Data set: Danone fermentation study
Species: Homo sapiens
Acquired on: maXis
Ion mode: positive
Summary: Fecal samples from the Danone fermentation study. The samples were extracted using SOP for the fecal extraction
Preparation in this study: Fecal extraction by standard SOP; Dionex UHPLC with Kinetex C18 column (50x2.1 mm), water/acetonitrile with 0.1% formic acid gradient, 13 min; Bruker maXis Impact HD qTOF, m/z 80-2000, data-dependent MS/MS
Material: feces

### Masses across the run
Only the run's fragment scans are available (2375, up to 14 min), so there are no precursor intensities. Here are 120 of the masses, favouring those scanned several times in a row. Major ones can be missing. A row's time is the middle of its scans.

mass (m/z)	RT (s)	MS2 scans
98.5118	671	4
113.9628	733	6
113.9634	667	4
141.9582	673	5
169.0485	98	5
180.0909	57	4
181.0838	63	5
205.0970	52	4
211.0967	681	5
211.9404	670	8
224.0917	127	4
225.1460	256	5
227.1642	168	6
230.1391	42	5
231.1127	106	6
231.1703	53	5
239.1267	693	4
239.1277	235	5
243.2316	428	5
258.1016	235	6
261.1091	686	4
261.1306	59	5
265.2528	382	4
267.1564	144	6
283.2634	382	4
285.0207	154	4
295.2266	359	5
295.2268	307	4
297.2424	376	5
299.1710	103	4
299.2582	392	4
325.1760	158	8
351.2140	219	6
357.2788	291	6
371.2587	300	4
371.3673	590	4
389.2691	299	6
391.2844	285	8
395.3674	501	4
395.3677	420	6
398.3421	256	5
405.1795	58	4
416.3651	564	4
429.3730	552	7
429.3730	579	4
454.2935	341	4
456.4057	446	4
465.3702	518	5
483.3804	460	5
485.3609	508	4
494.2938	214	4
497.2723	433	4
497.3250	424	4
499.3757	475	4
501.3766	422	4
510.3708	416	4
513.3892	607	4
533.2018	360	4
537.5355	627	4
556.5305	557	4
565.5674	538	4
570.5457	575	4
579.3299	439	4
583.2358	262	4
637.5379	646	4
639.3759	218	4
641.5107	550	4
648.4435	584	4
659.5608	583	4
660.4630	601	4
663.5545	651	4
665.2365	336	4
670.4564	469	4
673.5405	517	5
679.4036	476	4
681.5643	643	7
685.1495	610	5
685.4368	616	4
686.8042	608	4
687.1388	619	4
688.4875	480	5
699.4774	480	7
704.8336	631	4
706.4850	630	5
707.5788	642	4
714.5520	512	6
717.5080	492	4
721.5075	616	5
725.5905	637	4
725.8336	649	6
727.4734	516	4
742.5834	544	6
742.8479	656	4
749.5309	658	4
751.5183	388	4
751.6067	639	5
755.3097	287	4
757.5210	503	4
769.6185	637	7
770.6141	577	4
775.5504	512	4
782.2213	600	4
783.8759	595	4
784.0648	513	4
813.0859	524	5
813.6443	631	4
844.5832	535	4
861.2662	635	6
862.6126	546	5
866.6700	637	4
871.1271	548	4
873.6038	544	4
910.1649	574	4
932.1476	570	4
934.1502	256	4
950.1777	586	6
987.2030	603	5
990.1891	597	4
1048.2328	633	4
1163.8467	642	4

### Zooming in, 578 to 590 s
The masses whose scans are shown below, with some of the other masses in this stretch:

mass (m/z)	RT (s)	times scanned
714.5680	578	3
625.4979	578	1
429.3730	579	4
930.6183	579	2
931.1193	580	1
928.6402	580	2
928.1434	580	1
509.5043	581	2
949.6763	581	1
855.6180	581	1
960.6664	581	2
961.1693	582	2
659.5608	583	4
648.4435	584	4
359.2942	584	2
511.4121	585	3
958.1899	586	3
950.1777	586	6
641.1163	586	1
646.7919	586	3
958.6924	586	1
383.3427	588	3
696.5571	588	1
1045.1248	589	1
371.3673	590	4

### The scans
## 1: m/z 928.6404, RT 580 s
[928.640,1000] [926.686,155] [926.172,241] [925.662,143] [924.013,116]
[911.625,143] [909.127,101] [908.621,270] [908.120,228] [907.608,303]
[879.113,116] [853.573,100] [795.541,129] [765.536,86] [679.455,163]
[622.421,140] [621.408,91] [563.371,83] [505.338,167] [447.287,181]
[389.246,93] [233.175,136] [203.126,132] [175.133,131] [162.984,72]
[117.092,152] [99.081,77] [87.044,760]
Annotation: By mass alone: 99.081 C6H11O+, 87.044 C4H7O2+.

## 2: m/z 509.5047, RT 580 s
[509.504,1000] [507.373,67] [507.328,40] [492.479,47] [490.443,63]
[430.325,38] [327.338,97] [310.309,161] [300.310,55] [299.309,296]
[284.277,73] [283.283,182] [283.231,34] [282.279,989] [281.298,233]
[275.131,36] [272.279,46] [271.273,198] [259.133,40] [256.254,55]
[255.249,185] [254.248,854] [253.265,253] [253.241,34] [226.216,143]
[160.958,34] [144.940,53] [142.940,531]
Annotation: [M+H]+ of C32H64N2O2; a weak lead is N-[2-(tetradecanoylamino)ethyl]hexadecanamide, CCCCCCCCCCCCCCCC(=O)NCCNC(=O)CCCCCCCCCCCCC or something close to it. A better scan would help confirm this. (p = 0.61)

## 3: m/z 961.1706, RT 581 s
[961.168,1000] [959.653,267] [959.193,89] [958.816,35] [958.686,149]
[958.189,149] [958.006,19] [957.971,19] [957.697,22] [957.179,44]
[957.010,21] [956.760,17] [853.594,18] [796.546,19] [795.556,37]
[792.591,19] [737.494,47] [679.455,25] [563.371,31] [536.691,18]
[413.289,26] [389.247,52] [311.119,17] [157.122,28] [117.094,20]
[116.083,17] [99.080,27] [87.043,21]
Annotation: By mass alone: 157.122 C9H17O2+, 99.080 C6H11O+.

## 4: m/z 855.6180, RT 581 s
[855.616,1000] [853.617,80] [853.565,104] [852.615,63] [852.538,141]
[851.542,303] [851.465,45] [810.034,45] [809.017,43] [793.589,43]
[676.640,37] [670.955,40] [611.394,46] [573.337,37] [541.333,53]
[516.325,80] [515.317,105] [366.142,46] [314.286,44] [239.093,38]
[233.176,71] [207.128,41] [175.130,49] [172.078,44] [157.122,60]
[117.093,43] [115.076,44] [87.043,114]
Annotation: By mass alone: 157.122 C9H17O2+, 115.076 C6H11O2+.

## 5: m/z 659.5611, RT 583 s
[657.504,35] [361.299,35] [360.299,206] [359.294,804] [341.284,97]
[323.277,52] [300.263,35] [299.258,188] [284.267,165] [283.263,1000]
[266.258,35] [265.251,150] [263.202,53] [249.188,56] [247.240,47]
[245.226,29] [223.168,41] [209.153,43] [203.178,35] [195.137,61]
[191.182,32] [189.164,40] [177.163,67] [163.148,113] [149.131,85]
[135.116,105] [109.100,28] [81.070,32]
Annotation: C42H75O5+; most likely C42H74O5 as [M+H]+. No structure assigned. (p = 0.86) Class: Steroids and steroid derivatives.

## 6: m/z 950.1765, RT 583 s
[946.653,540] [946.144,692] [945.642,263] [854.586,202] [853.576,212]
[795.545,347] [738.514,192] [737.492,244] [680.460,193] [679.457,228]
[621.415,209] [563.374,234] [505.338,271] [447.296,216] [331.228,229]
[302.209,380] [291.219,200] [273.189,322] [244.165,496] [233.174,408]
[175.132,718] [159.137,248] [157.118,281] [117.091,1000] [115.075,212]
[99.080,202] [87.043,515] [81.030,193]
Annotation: By mass alone: 117.091 C6H13O2+, 99.080 C6H11O+.

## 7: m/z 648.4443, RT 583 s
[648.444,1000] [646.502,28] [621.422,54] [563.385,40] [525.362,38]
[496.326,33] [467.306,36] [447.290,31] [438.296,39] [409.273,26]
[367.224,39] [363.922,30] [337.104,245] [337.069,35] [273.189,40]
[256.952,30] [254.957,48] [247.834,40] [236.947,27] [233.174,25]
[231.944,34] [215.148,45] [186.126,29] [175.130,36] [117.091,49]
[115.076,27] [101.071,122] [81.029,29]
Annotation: By mass alone: 117.091 C6H13O2+, 115.076 C6H11O2+, 101.071 C4H9N2O+.

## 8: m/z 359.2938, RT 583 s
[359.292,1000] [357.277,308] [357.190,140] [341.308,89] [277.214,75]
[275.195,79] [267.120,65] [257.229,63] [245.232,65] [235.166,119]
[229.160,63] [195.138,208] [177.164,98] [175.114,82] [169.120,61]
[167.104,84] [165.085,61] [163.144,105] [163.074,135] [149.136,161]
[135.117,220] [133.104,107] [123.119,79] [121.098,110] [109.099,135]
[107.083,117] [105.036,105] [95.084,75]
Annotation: Ion formula C24H39O2+; adduct and structure open. Possibly formed in the source.

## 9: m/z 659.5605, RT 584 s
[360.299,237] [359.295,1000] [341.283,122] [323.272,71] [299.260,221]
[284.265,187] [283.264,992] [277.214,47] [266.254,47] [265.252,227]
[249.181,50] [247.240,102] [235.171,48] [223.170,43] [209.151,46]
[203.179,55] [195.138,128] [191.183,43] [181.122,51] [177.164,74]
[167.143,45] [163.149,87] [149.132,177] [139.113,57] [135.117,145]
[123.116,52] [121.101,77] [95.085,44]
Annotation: C42H75O5+; most likely C42H74O5 as [M+H]+. No structure assigned. (p = 0.86) Class: Steroids and steroid derivatives.

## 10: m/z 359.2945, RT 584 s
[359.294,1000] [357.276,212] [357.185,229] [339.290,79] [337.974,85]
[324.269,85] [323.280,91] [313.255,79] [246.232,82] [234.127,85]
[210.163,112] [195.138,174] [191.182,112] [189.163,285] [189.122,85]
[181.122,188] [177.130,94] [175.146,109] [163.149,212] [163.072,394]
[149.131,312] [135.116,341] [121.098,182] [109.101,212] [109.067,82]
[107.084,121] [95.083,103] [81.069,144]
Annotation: Ion formula C24H39O2+; adduct and structure open.

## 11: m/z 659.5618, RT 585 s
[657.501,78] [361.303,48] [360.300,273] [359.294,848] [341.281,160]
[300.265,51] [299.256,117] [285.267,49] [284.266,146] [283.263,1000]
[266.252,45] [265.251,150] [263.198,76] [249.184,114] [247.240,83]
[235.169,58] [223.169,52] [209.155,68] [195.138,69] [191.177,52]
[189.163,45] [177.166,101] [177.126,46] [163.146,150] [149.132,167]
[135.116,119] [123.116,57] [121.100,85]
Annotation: C42H75O5+; most likely C42H74O5 as [M+H]+. No structure assigned. (p = 0.86) Class: Steroids and steroid derivatives.

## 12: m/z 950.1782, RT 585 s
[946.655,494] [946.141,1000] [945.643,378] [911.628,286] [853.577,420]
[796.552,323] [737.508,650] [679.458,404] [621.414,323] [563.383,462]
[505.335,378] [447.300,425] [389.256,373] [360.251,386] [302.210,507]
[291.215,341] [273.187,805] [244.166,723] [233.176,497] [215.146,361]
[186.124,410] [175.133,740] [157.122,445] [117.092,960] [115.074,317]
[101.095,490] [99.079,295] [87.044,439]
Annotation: By mass alone: 157.122 C9H17O2+, 87.044 C4H7O2+.

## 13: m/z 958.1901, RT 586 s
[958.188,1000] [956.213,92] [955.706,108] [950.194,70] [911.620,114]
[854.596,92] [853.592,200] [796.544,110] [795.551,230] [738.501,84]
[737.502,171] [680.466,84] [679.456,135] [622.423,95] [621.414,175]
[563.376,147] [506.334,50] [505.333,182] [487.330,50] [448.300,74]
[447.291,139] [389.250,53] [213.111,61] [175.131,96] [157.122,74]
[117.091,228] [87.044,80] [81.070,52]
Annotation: By mass alone: 117.091 C6H13O2+, 87.044 C4H7O2+, 81.070 C6H9+.

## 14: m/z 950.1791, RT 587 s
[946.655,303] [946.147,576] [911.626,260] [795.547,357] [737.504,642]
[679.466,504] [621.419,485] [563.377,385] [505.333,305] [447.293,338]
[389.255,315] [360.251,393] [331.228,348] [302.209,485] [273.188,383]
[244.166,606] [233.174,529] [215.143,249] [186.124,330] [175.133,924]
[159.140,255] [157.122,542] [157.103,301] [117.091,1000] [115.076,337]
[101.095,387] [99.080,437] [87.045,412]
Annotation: By mass alone: 157.122 C9H17O2+, 117.091 C6H13O2+.

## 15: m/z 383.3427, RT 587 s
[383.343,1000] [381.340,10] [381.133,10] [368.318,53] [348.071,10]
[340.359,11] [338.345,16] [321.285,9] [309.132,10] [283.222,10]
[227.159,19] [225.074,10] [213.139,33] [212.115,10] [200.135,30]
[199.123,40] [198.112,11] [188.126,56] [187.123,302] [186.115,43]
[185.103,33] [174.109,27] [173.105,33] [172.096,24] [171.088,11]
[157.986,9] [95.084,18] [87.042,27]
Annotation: Tentative composition C26H43N2+. A better scan would help confirm this. (p = 0.81)

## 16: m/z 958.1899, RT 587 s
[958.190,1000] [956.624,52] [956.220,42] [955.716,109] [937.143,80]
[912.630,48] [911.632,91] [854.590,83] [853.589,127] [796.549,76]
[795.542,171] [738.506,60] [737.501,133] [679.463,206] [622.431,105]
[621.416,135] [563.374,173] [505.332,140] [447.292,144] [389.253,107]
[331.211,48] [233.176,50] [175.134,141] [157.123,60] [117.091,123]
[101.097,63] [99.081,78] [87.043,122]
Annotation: By mass alone: 117.091 C6H13O2+, 101.097 C6H13O+, 99.081 C6H11O+.

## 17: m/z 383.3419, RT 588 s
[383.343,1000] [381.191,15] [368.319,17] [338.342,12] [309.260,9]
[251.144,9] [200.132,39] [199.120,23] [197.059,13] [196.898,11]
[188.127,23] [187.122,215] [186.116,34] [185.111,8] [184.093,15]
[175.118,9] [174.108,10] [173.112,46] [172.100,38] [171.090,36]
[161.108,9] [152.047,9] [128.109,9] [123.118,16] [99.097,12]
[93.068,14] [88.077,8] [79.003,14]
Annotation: Tentative composition C26H43N2+. (p = 0.83)

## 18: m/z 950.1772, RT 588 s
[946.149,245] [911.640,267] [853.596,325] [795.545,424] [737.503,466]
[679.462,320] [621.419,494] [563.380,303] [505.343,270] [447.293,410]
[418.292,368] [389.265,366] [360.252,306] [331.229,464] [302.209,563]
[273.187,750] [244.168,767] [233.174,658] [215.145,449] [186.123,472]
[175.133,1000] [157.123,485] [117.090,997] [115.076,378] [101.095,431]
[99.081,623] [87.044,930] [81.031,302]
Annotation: By mass alone: 115.076 C6H11O2+, 99.081 C6H11O+, 87.044 C4H7O2+.

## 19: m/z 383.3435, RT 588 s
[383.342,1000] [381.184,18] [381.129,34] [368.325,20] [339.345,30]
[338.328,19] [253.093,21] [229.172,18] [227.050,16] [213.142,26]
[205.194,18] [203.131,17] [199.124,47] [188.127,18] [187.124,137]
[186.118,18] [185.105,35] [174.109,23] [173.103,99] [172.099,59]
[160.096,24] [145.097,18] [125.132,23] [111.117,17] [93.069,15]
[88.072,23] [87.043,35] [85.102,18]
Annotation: Tentative composition C26H43N2+. A better scan would help confirm this.

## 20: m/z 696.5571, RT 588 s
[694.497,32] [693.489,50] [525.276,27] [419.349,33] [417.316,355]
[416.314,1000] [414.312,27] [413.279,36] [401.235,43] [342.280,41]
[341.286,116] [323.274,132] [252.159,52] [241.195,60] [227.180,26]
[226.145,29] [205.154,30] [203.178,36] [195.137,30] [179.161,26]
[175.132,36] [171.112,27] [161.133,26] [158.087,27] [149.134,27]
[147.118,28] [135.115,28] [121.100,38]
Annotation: Tentative composition C44H74NO5+. A better scan would help confirm this.

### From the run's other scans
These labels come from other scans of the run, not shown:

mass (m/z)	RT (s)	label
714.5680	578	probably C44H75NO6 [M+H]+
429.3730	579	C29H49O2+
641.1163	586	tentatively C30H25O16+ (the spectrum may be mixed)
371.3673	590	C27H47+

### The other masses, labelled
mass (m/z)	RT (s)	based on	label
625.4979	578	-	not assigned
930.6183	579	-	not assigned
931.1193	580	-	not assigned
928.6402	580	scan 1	not assigned
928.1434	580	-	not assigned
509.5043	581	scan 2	tentatively N-[2-(tetradecanoylamino)ethyl]hexadecanamide or an isomer, C32H64N2O2 [M+H]+, usually a lab contaminant
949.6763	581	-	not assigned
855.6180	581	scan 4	not assigned
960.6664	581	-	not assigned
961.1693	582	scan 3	not assigned
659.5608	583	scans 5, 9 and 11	probably C42H74O5 [M+H]+
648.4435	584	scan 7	not assigned
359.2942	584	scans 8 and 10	probably C24H39O2+
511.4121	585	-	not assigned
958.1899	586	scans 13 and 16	not assigned
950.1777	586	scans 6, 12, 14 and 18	not assigned
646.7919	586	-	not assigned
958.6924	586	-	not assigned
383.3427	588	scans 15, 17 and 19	tentatively C26H43N2+
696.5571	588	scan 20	tentatively C44H74NO5+
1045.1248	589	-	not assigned